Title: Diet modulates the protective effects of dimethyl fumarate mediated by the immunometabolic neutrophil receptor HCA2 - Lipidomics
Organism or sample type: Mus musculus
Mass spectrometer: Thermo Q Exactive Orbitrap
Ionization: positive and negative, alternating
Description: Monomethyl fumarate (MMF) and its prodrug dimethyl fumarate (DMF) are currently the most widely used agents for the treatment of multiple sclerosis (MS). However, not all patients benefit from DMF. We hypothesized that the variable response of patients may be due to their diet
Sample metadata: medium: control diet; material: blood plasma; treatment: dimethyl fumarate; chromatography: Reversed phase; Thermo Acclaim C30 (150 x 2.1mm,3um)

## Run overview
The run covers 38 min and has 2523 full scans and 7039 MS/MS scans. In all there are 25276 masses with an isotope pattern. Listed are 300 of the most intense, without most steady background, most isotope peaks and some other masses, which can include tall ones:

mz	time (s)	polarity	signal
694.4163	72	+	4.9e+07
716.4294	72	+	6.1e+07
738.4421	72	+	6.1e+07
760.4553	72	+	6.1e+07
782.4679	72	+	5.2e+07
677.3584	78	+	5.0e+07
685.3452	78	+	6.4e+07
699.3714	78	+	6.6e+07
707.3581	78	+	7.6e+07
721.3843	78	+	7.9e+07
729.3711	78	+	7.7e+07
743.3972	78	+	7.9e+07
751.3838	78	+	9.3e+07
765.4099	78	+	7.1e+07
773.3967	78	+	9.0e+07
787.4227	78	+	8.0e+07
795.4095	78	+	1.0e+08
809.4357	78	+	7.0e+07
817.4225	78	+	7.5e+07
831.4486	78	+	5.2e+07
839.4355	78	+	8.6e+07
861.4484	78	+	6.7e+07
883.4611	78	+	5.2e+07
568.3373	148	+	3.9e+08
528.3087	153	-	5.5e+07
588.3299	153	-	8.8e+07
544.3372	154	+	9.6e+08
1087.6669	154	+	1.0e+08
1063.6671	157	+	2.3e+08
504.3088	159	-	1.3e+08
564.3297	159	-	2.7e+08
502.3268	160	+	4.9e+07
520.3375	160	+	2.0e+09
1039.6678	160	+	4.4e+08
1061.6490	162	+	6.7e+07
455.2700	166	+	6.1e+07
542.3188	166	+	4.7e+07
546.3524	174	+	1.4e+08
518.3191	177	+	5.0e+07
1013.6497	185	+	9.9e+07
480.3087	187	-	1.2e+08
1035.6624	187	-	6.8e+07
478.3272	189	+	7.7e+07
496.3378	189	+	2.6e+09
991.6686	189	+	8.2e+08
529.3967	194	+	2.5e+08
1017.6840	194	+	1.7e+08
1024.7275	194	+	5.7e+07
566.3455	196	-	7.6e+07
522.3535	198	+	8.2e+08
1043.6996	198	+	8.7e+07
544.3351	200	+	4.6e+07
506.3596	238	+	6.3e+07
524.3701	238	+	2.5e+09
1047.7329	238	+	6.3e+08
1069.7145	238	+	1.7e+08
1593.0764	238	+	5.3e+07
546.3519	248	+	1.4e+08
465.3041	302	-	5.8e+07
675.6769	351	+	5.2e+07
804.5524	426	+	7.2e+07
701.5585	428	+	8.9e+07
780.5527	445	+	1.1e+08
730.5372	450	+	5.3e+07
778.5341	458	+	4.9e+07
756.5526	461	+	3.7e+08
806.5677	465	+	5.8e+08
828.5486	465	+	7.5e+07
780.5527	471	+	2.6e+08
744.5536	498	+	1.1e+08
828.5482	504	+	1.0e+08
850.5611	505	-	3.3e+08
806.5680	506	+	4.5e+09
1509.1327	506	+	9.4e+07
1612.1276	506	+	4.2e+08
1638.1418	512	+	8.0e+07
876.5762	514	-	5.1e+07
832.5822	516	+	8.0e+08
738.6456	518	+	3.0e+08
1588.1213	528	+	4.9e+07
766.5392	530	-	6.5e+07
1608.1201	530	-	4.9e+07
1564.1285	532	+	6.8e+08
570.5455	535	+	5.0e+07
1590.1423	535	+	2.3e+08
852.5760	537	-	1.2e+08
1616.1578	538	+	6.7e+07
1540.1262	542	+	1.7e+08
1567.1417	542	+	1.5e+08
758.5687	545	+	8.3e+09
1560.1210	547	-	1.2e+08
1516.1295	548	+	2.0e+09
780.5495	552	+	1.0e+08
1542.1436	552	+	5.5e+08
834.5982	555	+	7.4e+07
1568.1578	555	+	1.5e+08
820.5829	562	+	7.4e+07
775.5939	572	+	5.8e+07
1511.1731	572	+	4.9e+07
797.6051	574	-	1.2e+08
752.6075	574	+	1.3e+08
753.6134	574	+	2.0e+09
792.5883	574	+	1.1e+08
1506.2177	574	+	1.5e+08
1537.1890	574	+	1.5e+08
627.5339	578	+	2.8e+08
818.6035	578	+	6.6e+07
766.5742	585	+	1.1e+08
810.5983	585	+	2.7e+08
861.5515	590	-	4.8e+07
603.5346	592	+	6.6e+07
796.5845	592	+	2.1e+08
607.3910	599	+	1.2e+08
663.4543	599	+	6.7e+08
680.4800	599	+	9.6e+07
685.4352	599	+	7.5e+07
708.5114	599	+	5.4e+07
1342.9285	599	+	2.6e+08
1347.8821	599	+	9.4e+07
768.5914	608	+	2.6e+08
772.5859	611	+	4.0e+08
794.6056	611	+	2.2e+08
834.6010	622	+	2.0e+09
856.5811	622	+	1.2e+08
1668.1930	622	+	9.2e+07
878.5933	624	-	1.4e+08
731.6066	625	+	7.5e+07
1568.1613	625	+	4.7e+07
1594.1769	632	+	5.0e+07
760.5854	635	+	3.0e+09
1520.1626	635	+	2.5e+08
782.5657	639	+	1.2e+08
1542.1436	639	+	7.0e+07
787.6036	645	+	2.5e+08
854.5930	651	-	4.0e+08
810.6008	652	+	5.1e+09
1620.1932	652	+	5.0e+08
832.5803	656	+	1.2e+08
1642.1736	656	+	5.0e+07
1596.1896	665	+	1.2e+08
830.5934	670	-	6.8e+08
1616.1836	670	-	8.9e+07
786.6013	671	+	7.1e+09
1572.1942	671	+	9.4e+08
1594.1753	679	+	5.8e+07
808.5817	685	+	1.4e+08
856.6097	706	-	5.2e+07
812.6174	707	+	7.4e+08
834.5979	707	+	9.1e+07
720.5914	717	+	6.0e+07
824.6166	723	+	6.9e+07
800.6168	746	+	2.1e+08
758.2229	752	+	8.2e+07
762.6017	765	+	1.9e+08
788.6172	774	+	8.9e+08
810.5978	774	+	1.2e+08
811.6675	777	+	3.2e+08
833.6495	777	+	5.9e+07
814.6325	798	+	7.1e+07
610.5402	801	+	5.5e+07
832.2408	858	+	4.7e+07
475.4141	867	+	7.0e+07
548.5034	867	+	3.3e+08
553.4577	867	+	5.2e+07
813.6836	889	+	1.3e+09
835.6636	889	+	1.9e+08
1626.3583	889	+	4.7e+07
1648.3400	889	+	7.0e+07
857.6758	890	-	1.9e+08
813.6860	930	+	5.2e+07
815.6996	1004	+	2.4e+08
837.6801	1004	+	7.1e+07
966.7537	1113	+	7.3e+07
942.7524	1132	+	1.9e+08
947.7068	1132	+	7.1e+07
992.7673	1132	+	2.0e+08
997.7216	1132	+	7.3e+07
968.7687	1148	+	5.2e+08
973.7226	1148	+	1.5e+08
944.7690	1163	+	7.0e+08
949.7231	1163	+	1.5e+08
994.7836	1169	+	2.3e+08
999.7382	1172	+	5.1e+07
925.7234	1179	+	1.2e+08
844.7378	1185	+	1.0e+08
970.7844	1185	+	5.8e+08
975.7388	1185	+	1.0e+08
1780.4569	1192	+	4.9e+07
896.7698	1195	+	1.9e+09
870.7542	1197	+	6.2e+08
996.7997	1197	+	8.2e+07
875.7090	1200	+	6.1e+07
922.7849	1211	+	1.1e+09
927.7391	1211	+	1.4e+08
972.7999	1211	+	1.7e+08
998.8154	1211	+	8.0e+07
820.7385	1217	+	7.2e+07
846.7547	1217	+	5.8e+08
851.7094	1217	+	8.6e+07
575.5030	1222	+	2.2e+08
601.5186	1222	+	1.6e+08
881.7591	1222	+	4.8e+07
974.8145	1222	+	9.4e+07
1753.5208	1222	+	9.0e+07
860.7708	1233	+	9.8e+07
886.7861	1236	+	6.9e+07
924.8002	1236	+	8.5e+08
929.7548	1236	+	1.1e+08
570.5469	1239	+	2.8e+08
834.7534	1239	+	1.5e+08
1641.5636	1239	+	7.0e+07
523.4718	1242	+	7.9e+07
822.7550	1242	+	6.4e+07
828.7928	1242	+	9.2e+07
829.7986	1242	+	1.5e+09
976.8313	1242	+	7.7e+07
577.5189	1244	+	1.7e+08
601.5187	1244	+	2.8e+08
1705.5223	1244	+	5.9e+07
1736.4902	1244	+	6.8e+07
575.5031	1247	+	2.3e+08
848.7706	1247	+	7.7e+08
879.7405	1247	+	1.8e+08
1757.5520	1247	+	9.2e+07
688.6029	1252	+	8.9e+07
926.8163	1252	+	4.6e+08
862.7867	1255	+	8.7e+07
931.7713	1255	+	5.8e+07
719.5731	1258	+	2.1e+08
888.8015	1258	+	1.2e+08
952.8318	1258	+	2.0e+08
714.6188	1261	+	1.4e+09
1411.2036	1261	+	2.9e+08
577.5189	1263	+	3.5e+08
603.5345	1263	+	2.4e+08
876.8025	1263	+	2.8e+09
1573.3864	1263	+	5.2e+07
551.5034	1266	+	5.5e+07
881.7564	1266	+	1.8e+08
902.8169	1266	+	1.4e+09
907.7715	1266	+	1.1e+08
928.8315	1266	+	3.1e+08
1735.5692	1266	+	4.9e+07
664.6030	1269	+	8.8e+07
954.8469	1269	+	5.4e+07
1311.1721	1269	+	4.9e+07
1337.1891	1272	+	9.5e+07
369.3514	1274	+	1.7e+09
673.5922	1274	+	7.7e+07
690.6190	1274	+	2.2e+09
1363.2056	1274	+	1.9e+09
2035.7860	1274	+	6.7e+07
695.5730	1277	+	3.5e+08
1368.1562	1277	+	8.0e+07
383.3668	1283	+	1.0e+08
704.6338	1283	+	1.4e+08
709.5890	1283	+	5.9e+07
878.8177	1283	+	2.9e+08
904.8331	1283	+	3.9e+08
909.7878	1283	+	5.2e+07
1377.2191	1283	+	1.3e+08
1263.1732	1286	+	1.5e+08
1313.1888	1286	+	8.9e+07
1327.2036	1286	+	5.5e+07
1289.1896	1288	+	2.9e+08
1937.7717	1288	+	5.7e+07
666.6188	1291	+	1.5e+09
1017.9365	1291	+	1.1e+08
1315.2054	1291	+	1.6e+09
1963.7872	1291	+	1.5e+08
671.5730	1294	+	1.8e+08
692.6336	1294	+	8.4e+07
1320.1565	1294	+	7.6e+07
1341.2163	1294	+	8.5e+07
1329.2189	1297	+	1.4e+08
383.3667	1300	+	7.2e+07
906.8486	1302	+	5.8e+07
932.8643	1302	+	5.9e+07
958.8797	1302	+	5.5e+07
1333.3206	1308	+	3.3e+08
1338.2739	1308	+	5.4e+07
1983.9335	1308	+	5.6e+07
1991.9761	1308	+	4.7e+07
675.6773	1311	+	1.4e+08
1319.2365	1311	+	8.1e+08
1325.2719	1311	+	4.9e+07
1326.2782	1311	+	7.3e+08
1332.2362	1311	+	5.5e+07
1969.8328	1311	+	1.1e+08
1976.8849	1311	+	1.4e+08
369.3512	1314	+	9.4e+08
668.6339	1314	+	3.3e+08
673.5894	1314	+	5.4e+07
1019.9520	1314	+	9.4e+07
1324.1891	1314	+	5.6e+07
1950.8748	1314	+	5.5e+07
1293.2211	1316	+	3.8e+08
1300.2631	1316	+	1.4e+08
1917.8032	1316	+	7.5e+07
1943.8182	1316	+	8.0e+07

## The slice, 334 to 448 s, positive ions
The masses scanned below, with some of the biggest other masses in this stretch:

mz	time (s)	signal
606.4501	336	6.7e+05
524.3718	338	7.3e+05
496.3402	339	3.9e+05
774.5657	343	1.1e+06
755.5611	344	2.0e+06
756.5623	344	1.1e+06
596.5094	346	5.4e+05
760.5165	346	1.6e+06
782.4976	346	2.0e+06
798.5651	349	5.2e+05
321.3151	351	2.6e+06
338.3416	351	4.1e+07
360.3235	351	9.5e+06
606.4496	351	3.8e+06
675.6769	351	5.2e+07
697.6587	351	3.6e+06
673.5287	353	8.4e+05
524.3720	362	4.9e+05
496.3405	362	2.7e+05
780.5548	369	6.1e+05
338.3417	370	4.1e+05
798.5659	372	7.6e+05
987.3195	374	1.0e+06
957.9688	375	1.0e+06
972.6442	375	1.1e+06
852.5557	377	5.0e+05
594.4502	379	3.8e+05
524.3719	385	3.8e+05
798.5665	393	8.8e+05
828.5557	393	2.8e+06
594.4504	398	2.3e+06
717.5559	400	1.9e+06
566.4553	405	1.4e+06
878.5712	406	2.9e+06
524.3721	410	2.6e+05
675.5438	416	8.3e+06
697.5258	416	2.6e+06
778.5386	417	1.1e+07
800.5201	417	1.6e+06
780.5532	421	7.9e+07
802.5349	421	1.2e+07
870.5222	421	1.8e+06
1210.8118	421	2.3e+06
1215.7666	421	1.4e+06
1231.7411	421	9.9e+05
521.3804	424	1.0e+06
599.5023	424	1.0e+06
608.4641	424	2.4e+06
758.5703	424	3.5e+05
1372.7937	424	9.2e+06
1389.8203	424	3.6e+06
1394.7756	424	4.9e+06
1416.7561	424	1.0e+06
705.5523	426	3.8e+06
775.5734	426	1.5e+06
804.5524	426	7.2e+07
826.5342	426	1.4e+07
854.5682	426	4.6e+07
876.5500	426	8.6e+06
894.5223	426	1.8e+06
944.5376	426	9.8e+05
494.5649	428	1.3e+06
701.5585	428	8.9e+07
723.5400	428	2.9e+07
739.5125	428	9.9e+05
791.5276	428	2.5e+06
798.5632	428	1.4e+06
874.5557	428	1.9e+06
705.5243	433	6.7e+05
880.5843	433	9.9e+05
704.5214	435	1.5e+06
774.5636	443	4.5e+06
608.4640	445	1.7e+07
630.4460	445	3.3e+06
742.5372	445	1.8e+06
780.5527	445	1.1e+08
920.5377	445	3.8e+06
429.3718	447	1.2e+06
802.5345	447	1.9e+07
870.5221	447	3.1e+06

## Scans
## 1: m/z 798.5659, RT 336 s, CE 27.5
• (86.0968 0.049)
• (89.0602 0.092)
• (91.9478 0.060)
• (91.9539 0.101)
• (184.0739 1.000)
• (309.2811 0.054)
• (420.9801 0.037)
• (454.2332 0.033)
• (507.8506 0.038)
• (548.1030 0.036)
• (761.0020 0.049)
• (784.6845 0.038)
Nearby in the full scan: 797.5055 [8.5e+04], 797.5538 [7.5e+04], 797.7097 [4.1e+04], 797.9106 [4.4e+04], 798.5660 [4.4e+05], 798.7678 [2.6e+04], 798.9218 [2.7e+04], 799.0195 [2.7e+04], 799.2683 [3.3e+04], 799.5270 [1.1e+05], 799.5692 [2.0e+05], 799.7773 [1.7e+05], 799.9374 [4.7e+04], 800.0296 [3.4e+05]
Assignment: [M+H]+ of PC 36:4;O, C44H80NO9P.
Assigned peaks: 309.2811: C20H37O2+; 184.0739: C5H15NO4P+; 86.0968: C5H12N+

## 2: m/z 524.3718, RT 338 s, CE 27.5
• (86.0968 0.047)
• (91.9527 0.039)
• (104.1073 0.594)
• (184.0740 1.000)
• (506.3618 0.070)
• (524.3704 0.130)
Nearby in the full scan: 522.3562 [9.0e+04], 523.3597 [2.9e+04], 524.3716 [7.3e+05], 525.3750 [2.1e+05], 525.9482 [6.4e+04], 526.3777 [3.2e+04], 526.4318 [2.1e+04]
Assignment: Fragments are those of a lysophosphatidylcholine. Mass fits LPC 18:0, C26H54NO7P, as [M+H]+. The spectrum gives chain length, not branching or attachment site.
Assigned peaks: 524.3704: C26H55NO7P+ precursor; 506.3618: C26H53NO6P+ (H2O lost); 184.0740: C5H15NO4P+; 104.1073: C5H14NO+; 86.0968: C5H12N+

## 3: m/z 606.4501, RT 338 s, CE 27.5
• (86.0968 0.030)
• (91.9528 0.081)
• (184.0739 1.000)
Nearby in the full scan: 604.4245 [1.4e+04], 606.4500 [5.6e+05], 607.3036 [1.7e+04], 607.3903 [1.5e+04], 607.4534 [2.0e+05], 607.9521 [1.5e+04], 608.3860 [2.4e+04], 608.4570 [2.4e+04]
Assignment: Ion C32H65NO7P+, likely [M+H]+ of C32H64NO7P; structure open. Likely class: Glycerophospholipids.
Assigned peaks: 184.0739: C5H15NO4P+

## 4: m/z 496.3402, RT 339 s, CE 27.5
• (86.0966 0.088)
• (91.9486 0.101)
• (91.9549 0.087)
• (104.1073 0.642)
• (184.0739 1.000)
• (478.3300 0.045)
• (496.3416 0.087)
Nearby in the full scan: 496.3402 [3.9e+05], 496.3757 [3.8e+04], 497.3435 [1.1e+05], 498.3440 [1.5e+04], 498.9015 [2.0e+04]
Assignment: [M+H]+ of LPC 16:0, C24H50NO7P (rule-based lipid annotation).
Assigned peaks: 496.3416: C24H51NO7P+ precursor; 478.3300: C24H49NO6P+ (H2O lost); 184.0739: C5H15NO4P+; 104.1073: C5H14NO+; 86.0966: C5H12N+

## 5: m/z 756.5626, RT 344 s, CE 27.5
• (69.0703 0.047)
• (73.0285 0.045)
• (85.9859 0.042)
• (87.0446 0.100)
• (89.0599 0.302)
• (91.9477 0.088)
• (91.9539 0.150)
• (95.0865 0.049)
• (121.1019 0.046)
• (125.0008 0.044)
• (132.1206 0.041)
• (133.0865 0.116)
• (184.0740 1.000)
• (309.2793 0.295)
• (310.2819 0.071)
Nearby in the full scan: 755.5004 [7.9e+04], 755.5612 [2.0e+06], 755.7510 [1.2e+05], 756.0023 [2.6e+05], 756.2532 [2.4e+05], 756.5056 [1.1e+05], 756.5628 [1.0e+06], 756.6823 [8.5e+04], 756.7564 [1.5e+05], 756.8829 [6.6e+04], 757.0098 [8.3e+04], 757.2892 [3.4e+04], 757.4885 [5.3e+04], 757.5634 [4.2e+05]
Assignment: Low-mass fragments fit 89.0599 C4H9O2+, 87.0446 C4H7O2+. Possible markers: 89.0599 (polyethylene glycol unit). No confident formula. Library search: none.

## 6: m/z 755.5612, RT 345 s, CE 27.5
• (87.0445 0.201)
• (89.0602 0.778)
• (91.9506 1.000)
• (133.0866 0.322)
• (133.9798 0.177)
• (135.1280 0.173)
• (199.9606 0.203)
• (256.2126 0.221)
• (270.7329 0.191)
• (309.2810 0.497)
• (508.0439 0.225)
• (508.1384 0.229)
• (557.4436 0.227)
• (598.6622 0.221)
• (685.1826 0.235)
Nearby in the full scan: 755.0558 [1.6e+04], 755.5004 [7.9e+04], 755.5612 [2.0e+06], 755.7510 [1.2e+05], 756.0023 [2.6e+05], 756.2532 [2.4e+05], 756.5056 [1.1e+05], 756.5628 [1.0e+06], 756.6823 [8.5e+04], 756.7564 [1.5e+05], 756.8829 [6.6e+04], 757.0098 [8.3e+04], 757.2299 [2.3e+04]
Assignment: Low-mass fragments fit 89.0602 C4H9O2+, 87.0445 C4H7O2+. Possible markers: 89.0602 (polyethylene glycol unit). No confident formula. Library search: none.

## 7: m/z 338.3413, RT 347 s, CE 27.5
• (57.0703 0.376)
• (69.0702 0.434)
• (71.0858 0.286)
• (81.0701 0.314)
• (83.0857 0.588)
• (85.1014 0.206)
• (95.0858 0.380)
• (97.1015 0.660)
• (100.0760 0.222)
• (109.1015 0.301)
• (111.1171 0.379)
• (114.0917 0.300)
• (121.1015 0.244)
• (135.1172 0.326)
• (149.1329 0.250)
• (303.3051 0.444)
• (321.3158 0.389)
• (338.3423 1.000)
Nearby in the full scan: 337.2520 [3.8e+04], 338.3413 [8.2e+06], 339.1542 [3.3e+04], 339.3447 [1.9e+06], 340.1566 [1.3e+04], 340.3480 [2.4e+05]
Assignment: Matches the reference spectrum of FA 22:1 amide: C22H43NO, ion [M+H]+. Compound class: fatty acid amide.
Assigned peaks: 338.3423: C22H44NO+ precursor; 321.3158: C22H41O+ (NH3 lost); 303.3051: C22H39+ (H2O + NH3 lost); 149.1329: C11H17+; 135.1172: C10H15+; 121.1015: C9H13+; 114.0917: C6H12NO+; 111.1171: C8H15+; 109.1015: C8H13+; 100.0760: C5H10NO+; 97.1015: C7H13+; 95.0858: C7H11+; 85.1014: C6H13+; 83.0857: C6H11+; 81.0701: C6H9+; 71.0858: C5H11+; 69.0702: C5H9+; 57.0703: C4H9+

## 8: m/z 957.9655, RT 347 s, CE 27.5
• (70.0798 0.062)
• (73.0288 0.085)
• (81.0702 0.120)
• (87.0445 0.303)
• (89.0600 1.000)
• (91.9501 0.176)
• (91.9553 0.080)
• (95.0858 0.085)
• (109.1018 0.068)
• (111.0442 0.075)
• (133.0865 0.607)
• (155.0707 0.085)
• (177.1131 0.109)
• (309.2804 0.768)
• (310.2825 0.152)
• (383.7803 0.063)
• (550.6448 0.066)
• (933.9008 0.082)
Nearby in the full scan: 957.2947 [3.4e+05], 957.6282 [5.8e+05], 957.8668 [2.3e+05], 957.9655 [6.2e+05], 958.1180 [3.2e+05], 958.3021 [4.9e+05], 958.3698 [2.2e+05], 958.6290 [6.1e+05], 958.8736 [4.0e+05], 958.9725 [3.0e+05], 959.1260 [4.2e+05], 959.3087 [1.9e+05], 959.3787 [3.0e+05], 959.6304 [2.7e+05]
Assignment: Low-mass fragments fit 109.1018 C8H13+, 95.0858 C7H11+, 89.0600 C4H9O2+, 87.0445 C4H7O2+, 81.0702 C6H9+, 73.0288 C3H5O2+. Possible markers: 89.0600 (polyethylene glycol unit). No confident formula. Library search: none. The spectrum may be mixed.

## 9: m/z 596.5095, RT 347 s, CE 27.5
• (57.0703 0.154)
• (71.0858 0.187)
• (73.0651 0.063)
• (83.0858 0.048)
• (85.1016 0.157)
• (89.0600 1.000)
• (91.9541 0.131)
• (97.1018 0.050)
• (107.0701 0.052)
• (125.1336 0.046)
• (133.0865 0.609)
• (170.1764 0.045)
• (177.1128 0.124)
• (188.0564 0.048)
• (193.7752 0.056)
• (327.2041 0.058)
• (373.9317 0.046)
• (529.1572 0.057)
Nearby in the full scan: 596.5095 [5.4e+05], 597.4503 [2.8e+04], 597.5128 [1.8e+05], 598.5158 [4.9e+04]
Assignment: Ion C32H70NO8+, likely [M+NH4]+ of C32H66O8; structure open. Likely class: Organooxygen compounds.
Candidates for C32H66O8 [M+NH4]+, with the chance of each: 51% CCCCCCCCCCCCCCCCCCOCCOCCOCCOCCOCCOCCOCCO; 49% something else
Assigned peaks: 327.2041: C14H31O8+; 125.1336: C9H17+; 107.0701: C4H11O3+; 97.1018: C7H13+; 85.1016: C6H13+; 83.0858: C6H11+; 73.0651: C4H9O+; 71.0858: C5H11+; 57.0703: C4H9+

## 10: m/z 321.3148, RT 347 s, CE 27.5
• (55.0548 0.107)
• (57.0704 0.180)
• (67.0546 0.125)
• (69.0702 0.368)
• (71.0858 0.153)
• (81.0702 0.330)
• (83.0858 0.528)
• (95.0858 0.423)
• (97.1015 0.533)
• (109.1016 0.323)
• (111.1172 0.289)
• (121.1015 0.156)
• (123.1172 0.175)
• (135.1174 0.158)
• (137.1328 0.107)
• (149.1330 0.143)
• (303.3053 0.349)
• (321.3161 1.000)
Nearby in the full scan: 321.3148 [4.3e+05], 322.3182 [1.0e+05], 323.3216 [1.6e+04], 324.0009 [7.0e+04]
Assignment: Appears at about the same time as scan 7, and the two masses fit one molecule, C22H43NO, as [M+H]+ there and [M+H-NH3]+ here. The ion is then C22H41O+.
Assigned peaks: 321.3161: C22H41O+ precursor; 303.3053: C22H39+ (H2O lost); 149.1330: C11H17+; 137.1328: C10H17+; 135.1174: C10H15+; 123.1172: C9H15+; 121.1015: C9H13+; 111.1172: C8H15+; 109.1016: C8H13+; 97.1015: C7H13+; 95.0858: C7H11+; 83.0858: C6H11+; 81.0702: C6H9+; 71.0858: C5H11+; 69.0702: C5H9+; 67.0546: C5H7+; 57.0704: C4H9+; 55.0548: C4H7+

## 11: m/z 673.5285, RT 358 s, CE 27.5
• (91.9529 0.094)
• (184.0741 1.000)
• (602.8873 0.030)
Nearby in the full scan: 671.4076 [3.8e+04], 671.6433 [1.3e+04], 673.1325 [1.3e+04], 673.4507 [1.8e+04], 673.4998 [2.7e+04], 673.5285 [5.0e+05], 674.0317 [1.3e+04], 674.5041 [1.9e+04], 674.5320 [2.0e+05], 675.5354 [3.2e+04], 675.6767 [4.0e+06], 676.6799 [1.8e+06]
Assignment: Level 3: SM 32:2;O2 | C37H73N2O6P | [M+H]+.
Assigned peaks: 184.0741: C5H15NO4P+

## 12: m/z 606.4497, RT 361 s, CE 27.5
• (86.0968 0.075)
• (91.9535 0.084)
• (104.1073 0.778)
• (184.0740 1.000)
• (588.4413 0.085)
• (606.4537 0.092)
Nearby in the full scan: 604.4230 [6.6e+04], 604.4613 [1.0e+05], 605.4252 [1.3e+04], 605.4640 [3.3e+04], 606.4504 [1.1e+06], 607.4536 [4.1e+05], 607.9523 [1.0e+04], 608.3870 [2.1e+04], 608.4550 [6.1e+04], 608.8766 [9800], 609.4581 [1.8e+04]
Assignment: Fragments are those of a lysophosphatidylcholine. Mass fits LPC 24:1, C32H64NO7P, as [M+H]+. Double-bond position and branching are not determined.
Assigned peaks: 606.4537: C32H65NO7P+ precursor; 588.4413: C32H63NO6P+ (H2O lost); 184.0740: C5H15NO4P+; 104.1073: C5H14NO+; 86.0968: C5H12N+

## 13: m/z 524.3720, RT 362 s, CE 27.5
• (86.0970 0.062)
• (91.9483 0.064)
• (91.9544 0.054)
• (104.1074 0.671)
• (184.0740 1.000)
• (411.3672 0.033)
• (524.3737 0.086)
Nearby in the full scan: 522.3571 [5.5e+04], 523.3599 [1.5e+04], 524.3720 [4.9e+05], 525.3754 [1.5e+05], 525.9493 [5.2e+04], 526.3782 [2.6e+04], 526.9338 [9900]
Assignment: LPC 18:0, C26H54NO7P, [M+H]+; lysophosphatidylcholine by its class-specific fragments. The spectrum gives chain length, not branching or attachment site.
Assigned peaks: 524.3737: C26H55NO7P+ precursor; 184.0740: C5H15NO4P+; 104.1074: C5H14NO+; 86.0970: C5H12N+

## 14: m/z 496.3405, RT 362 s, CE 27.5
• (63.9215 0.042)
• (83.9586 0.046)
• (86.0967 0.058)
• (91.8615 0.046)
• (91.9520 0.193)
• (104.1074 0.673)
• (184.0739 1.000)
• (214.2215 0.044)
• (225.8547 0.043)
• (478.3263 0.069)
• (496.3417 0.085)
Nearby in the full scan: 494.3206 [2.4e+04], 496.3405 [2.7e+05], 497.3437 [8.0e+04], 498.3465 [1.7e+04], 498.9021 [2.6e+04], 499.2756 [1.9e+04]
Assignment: LPC 16:0, C24H50NO7P, [M+H]+; lysophosphatidylcholine by its class-specific fragments.
Assigned peaks: 496.3417: C24H51NO7P+ precursor; 184.0739: C5H15NO4P+; 104.1074: C5H14NO+; 86.0967: C5H12N+

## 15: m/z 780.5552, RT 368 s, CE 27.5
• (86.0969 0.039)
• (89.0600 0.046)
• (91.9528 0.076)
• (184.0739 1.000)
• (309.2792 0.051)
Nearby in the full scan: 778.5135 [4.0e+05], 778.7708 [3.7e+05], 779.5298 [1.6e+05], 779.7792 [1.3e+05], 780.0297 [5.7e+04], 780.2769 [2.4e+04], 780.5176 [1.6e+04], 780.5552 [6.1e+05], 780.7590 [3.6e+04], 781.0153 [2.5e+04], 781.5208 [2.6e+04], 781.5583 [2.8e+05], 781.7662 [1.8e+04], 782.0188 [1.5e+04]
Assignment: Level 3: PC 36:5 | C44H78NO8P | [M+H]+. Only the total of carbons and double bonds is known.
Assigned peaks: 309.2792: C20H37O2+; 184.0739: C5H15NO4P+

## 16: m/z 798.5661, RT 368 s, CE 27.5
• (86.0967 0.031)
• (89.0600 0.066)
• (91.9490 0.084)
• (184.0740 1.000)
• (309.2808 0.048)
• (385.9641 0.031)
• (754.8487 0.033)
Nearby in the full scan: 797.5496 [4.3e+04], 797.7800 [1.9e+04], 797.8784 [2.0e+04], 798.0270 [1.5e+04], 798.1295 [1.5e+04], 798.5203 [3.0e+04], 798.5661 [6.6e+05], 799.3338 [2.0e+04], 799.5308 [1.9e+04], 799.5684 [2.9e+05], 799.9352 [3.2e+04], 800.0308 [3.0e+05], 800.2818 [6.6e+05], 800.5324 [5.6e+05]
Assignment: [M+H]+ of PC 36:4;O, C44H80NO9P.
Assigned peaks: 309.2808: C20H37O2+; 184.0740: C5H15NO4P+

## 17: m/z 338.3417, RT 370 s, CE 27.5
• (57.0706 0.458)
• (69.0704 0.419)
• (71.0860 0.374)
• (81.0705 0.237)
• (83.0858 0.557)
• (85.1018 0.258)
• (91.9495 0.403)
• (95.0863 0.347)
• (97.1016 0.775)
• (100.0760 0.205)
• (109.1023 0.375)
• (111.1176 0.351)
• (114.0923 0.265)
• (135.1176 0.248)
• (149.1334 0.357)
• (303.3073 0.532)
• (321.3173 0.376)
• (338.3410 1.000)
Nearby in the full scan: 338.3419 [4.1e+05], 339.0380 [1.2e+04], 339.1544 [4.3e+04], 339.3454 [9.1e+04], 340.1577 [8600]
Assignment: [M+H]+ of C22H43NO. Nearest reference: FA 22:1 amide; the fit is partial. (fatty acid amide).
Assigned peaks: 338.3410: C22H44NO+ precursor; 321.3173: C22H41O+ (NH3 lost); 303.3073: C22H39+ (H2O + NH3 lost); 149.1334: C11H17+; 135.1176: C10H15+; 114.0923: C6H12NO+; 111.1176: C8H15+; 109.1023: C8H13+; 100.0760: C5H10NO+; 97.1016: C7H13+; 95.0863: C7H11+; 85.1018: C6H13+; 83.0858: C6H11+; 81.0705: C6H9+; 71.0860: C5H11+; 69.0704: C5H9+; 57.0706: C4H9+

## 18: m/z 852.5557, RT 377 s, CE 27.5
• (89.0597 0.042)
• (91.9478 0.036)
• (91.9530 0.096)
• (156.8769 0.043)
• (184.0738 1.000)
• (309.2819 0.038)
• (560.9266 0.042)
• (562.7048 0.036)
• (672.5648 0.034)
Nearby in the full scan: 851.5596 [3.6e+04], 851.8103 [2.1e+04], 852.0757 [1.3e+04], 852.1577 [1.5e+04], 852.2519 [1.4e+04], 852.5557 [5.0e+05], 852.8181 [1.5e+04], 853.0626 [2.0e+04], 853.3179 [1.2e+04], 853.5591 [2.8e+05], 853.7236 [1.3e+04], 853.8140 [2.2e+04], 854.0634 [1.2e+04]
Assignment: PC 42:11, C50H78NO8P, [M+H]+; phosphatidylcholine by its class-specific fragments.
Assigned peaks: 184.0738: C5H15NO4P+

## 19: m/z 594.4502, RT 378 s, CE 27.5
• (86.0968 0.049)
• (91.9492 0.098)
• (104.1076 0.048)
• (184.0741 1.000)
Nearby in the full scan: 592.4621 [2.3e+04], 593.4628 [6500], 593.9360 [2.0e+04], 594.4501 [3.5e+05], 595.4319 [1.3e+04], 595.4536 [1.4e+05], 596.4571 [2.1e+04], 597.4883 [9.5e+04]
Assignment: Level 3: LPC 23:0 | C31H64NO7P | [M+H]+.
Assigned peaks: 184.0741: C5H15NO4P+; 104.1076: C5H14NO+; 86.0968: C5H12N+

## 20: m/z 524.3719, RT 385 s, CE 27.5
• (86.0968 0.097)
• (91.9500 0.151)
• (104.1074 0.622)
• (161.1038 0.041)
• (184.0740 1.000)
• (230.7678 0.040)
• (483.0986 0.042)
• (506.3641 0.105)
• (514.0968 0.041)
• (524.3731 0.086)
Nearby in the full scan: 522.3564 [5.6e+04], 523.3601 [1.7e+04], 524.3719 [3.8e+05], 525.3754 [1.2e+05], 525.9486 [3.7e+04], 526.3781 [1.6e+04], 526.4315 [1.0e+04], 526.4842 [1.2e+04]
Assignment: [M+H]+ of LPC 18:0, C26H54NO7P (rule-based lipid annotation).
Assigned peaks: 524.3731: C26H55NO7P+ precursor; 506.3641: C26H53NO6P+ (H2O lost); 184.0740: C5H15NO4P+; 104.1074: C5H14NO+; 86.0968: C5H12N+

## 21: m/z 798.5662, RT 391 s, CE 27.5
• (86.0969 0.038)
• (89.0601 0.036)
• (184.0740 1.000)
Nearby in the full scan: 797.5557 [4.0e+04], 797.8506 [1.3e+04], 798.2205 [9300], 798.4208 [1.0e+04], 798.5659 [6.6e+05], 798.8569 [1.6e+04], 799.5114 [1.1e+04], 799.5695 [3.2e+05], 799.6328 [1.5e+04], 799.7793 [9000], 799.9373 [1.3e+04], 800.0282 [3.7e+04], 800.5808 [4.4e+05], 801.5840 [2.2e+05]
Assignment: [M+H]+ of PC 36:4;O, C44H80NO9P.
Assigned peaks: 184.0740: C5H15NO4P+

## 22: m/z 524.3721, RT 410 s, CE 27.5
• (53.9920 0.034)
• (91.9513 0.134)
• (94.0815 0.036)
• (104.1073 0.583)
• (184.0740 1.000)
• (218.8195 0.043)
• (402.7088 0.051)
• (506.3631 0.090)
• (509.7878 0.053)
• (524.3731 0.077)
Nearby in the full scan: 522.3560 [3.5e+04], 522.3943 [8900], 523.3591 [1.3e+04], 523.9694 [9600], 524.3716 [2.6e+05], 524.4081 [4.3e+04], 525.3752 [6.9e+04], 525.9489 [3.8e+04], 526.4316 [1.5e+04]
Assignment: lysophosphatidylcholine; LPC 18:0; C26H54NO7P; [M+H]+.
Assigned peaks: 524.3731: C26H55NO7P+ precursor; 506.3631: C26H53NO6P+ (H2O lost); 184.0740: C5H15NO4P+; 104.1073: C5H14NO+

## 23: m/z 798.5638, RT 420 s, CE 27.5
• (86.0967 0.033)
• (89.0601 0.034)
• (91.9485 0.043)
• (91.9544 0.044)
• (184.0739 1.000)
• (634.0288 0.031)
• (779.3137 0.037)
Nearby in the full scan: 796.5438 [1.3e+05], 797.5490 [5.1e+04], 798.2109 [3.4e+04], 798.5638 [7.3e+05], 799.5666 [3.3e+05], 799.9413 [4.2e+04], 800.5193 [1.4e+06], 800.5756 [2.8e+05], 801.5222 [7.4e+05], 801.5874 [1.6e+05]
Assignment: [M+H]+ of PC 36:4;O, C44H80NO9P.
Assigned peaks: 184.0739: C5H15NO4P+

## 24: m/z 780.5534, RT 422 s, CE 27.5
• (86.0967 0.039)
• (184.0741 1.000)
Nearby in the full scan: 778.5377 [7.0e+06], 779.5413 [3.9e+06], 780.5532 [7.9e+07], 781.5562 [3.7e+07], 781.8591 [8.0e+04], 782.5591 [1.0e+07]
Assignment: Tentative composition C42H80NNaO8P+. This ion alone may not settle the call.

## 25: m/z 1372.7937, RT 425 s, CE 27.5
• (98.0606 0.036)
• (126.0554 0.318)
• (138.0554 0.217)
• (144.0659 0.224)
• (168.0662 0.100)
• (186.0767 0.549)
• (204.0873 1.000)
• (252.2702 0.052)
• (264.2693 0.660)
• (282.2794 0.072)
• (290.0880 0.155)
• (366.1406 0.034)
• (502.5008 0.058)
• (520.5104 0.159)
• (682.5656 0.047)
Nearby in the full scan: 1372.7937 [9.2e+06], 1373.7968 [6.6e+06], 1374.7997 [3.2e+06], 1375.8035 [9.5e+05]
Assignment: [M+H]+ of C65H117N3O27; a weak lead is CCCCCCCCCCCCCC=CC(O)C(COC1OC(CO)C(OC2OC(CO)C(OC3OC(CO)C(O)C(O)C3NC(C)=O)C(OC3(C(=O)O)CC(O)C(NC(=O)CO)C(C(O)C(O)CO)O3)C2O)C(O)C1O)NC(=O)CCCCCCCCCCCCCCC or something close to it. Likely class: Sphingolipids.
Candidates for C65H117N3O27 [M+H]+, with the chance of each: 38% CCCCCCCCCCCCCC=CC(O)C(COC1OC(CO)C(OC2OC(CO)C(OC3OC(CO)C(O)C(O)C3NC(C)=O)C(OC3(C(=O)O)CC(O)C(NC(=O)CO)C(C(O)C(O)CO)O3)C2O)C(O)C1O)NC(=O)CCCCCCCCCCCCCCC; 62% something else
Assigned peaks: 502.5008: C34H64NO+; 290.0880: C11H16NO8+; 282.2794: C18H36NO+; 264.2693: C18H34N+; 252.2702: C17H34N+; 204.0873: C8H14NO5+; 186.0767: C8H12NO4+; 168.0662: C8H10NO3+; 144.0659: C6H10NO3+; 138.0554: C7H8NO2+; 126.0554: C6H8NO2+

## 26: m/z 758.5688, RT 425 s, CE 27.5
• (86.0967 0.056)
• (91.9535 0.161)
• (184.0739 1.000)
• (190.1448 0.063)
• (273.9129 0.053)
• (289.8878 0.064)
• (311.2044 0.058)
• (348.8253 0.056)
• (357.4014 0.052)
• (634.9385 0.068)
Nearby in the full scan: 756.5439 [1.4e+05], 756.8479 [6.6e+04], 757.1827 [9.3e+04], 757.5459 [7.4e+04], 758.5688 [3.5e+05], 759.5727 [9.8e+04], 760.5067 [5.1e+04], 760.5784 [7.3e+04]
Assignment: Comes out with scan 24, and the two masses fit one molecule, C42H80NO8P, as [M+Na]+ there and [M+H]+ here. Lipid: PC 34:2 (C42H80NO8P, [M+H]+).
Assigned peaks: 190.1448: C9H20NO3+; 184.0739: C5H15NO4P+; 86.0967: C5H12N+

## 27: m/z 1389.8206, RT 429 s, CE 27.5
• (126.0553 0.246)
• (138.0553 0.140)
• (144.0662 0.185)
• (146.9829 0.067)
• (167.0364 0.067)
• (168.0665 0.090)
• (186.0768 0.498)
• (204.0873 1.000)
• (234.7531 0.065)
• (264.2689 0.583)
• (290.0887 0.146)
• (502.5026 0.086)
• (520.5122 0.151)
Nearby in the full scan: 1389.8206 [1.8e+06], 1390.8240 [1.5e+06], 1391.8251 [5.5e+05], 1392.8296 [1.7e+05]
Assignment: Elutes with scan 25, and together they fit one molecule, C65H117N3O27, as [M+H]+ there and [M+NH4]+ here. [M+NH4]+ of C65H117N3O27; a weak lead is CCCCCCCCCCCCCC=CC(O)C(COC1OC(CO)C(OC2OC(CO)C(OC3OC(CO)C(O)C(O)C3NC(C)=O)C(OC3(C(=O)O)CC(O)C(NC(=O)CO)C(C(O)C(O)CO)O3)C2O)C(O)C1O)NC(=O)CCCCCCCCCCCCCCC or something close to it.
Candidates for C65H117N3O27 [M+NH4]+, with the chance of each: 17% CCCCCCCCCCCCCC=CC(O)C(COC1OC(CO)C(OC2OC(CO)C(OC3OC(CO)C(O)C(O)C3NC(C)=O)C(OC3(C(=O)O)CC(O)C(NC(=O)CO)C(C(O)C(O)CO)O3)C2O)C(O)C1O)NC(=O)CCCCCCCCCCCCCCC; 83% something else
Assigned peaks: 502.5026: C34H64NO+; 290.0887: C11H16NO8+; 264.2689: C18H34N+; 204.0873: C8H14NO5+; 186.0768: C8H12NO4+; 168.0665: C8H10NO3+; 144.0662: C6H10NO3+; 138.0553: C7H8NO2+; 126.0553: C6H8NO2+

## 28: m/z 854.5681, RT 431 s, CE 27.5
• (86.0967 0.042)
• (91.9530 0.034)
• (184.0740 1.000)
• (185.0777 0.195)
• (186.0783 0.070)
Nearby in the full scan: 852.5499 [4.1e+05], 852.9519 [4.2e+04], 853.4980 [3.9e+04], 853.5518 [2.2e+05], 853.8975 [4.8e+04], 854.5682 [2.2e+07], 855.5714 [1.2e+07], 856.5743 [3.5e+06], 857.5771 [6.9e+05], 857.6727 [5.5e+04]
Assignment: phosphatidylcholine; PC 42:10; C50H80NO8P; [M+H]+.
Assigned peaks: 184.0740: C5H15NO4P+; 86.0967: C5H12N+

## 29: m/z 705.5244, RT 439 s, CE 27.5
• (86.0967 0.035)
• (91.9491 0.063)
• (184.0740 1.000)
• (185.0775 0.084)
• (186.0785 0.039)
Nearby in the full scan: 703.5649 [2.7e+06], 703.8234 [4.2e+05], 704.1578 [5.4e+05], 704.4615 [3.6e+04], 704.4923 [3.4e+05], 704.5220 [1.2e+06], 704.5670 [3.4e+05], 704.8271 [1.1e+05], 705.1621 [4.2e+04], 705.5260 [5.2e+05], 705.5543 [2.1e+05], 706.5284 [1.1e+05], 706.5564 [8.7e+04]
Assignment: [M+H]+ of PC 30:1, C38H74NO8P. What was isolated is the M+1 isotope of that ion.

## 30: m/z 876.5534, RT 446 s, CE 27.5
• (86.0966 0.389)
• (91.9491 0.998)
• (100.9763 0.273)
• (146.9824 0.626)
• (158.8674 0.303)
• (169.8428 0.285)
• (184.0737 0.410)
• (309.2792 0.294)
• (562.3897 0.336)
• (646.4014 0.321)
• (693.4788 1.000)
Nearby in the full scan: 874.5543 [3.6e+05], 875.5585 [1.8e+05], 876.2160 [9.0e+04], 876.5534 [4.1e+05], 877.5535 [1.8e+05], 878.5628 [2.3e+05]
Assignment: This mass peaks at the same time as that of scan 28, and the two masses fit one molecule, C50H80NO8P, as [M+H]+ there and [M+Na]+ here. So this ion is probably C50H80NNaO8P+.
Assigned peaks: 146.9824: C2H5NaO4P+; 86.0966: C5H12N+

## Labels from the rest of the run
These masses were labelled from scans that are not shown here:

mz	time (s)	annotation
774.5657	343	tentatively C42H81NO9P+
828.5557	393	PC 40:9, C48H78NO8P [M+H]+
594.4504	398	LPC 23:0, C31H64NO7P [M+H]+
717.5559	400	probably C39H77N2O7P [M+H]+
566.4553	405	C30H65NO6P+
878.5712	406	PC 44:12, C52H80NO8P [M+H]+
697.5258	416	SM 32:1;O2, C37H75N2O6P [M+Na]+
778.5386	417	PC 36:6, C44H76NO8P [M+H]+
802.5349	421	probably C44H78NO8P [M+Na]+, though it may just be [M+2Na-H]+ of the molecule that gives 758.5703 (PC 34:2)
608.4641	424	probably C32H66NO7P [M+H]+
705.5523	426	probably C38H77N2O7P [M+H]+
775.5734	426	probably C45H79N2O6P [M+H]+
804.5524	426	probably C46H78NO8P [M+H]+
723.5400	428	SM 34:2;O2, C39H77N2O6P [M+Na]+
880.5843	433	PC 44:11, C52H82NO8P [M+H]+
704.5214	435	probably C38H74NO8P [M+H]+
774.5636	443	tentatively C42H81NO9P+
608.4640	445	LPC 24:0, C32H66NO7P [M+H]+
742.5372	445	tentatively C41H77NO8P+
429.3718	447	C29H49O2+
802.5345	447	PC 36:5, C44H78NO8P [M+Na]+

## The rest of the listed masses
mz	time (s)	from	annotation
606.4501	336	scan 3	probably C32H64NO7P [M+H]+
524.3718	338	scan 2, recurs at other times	LPC 18:0, C26H54NO7P [M+H]+ (perhaps background, or a peak's tail)
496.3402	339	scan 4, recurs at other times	LPC 16:0, C24H50NO7P [M+H]+ (perhaps background, or a peak's tail)
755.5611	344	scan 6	not assigned
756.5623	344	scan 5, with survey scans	probably an isotope peak of 755.5611
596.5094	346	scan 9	probably C32H66O8 [M+NH4]+
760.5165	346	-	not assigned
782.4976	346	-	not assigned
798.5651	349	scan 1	PC 36:4;O, C44H80NO9P [M+H]+
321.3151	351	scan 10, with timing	probably [M+H-NH3]+ of the molecule that gives 338.3416 (putatively FA 22:1 amide), usually a lab contaminant
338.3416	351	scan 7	putatively FA 22:1 amide, C22H43NO [M+H]+, usually a lab contaminant
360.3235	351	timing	probably [M+Na]+ of the molecule that gives 338.3416 (putatively FA 22:1 amide), usually a lab contaminant
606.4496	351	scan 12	LPC 24:1, C32H64NO7P [M+H]+
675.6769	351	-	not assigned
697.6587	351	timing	probably [2M+Na]+ of the molecule that gives 338.3416 (putatively FA 22:1 amide), usually a lab contaminant
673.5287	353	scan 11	SM 32:2;O2, C37H73N2O6P [M+H]+
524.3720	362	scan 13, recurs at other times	LPC 18:0, C26H54NO7P [M+H]+ (perhaps background, or a peak's tail)
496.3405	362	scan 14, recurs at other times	LPC 16:0, C24H50NO7P [M+H]+ (perhaps background, or a peak's tail)
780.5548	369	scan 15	PC 36:5, C44H78NO8P [M+H]+
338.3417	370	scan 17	tentatively FA 22:1 amide or an isomer, C22H43NO [M+H]+, usually a lab contaminant
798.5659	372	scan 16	PC 36:4;O, C44H80NO9P [M+H]+
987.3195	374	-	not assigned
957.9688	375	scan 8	not assigned
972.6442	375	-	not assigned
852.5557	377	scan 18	PC 42:11, C50H78NO8P [M+H]+
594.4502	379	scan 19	LPC 23:0, C31H64NO7P [M+H]+
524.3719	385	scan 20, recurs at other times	LPC 18:0, C26H54NO7P [M+H]+ (perhaps background, or a peak's tail)
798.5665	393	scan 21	PC 36:4;O, C44H80NO9P [M+H]+
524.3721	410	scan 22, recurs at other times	LPC 18:0, C26H54NO7P [M+H]+ (perhaps background, or a peak's tail)
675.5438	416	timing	probably [M+H]+ of the molecule that gives 697.5258 (SM 32:1;O2)
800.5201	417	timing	probably [M+Na]+ of the molecule that gives 778.5386 (PC 36:6)
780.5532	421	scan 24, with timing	probably [M+Na]+ of the molecule that gives 758.5703 (PC 34:2)
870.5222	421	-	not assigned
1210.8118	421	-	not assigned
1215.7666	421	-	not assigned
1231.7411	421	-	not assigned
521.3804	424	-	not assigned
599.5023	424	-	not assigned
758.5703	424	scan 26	PC 34:2, C42H80NO8P [M+H]+
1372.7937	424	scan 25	tentatively CCCCCCCCCCCCCC=CC(O)C(COC1OC(CO)C(OC2OC(CO)C(OC3OC(CO)C(O)C(O)C3NC(C)=O)C(OC3(C(=O)O)CC(O)C(NC(=O)CO)C(C(O)C(O)CO)O3)C2O)C(O)C1O)NC(=O)CCCCCCCCCCCCCCC or an isomer, C65H117N3O27 [M+H]+
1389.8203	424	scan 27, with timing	probably [M+NH4]+ of the molecule that gives 1372.7937 (C65H117N3O27)
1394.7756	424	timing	probably [M+Na]+ of the molecule that gives 1372.7937 (C65H117N3O27)
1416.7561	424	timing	probably [M+2Na-H]+ of the molecule that gives 1372.7937 (C65H117N3O27)
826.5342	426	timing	probably [M+Na]+ of the molecule that gives 804.5524 (C46H78NO8P)
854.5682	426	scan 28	PC 42:10, C50H80NO8P [M+H]+
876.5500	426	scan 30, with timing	probably [M+Na]+ of the molecule that gives 854.5682 (PC 42:10)
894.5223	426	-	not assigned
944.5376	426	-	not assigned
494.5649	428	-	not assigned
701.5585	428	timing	probably [M+H]+ of the molecule that gives 723.5400 (SM 34:2;O2)
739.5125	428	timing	probably [M+K]+ of the molecule that gives 723.5400 (SM 34:2;O2)
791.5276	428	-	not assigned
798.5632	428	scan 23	PC 36:4;O, C44H80NO9P [M+H]+
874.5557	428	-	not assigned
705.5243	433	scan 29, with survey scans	probably an isotope peak of 704.5214
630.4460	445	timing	probably [M+Na]+ of the molecule that gives 608.4640 (LPC 24:0)
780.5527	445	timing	probably [M+H]+ of the molecule that gives 802.5345 (PC 36:5)
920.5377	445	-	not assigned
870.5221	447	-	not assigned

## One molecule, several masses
- At 351 s, 4 masses probably come from one molecule, putatively FA 22:1 amide (C22H43NO), usually a lab contaminant: 338.3416 [M+H]+, 360.3235 [M+Na]+, 697.6587 [2M+Na]+ and 321.3151 [M+H-NH3]+.
- At 416 s, 2 masses probably come from one molecule, SM 32:1;O2 (C37H75N2O6P): 697.5258 [M+Na]+ and 675.5438 [M+H]+.
- At 417 s, 2 masses probably come from one molecule, PC 36:6 (C44H76NO8P): 778.5386 [M+H]+ and 800.5201 [M+Na]+.
- At 424 s, 2 masses probably come from one molecule, PC 34:2 (C42H80NO8P): 758.5703 [M+H]+ and 780.5532 [M+Na]+.
- At 424 s, 4 masses probably come from one molecule, tentatively CCCCCCCCCCCCCC=CC(O)C(COC1OC(CO)C(OC2OC(CO)C(OC3OC(CO)C(O)C(O)C3NC(C)=O)C(OC3(C(=O)O)CC(O)C(NC(=O)CO)C(C(O)C(O)CO)O3)C2O)C(O)C1O)NC(=O)CCCCCCCCCCCCCCC or an isomer (C65H117N3O27): 1372.7937 [M+H]+, 1394.7756 [M+Na]+, 1389.8203 [M+NH4]+ and 1416.7561 [M+2Na-H]+.
- At 426 s, 2 masses probably come from one molecule, PC 42:10 (C50H80NO8P): 854.5682 [M+H]+ and 876.5500 [M+Na]+.
- At 426 s, 2 masses probably come from one molecule, C46H78NO8P: 804.5524 [M+H]+ and 826.5342 [M+Na]+.
- At 428 s, 3 masses probably come from one molecule, SM 34:2;O2 (C39H77N2O6P): 723.5400 [M+Na]+, 701.5585 [M+H]+ and 739.5125 [M+K]+.
- At 445 s, 2 masses probably come from one molecule, LPC 24:0 (C32H66NO7P): 608.4640 [M+H]+ and 630.4460 [M+Na]+.
- At 447 s, 2 masses probably come from one molecule, PC 36:5 (C44H78NO8P): 802.5345 [M+Na]+ and 780.5527 [M+H]+.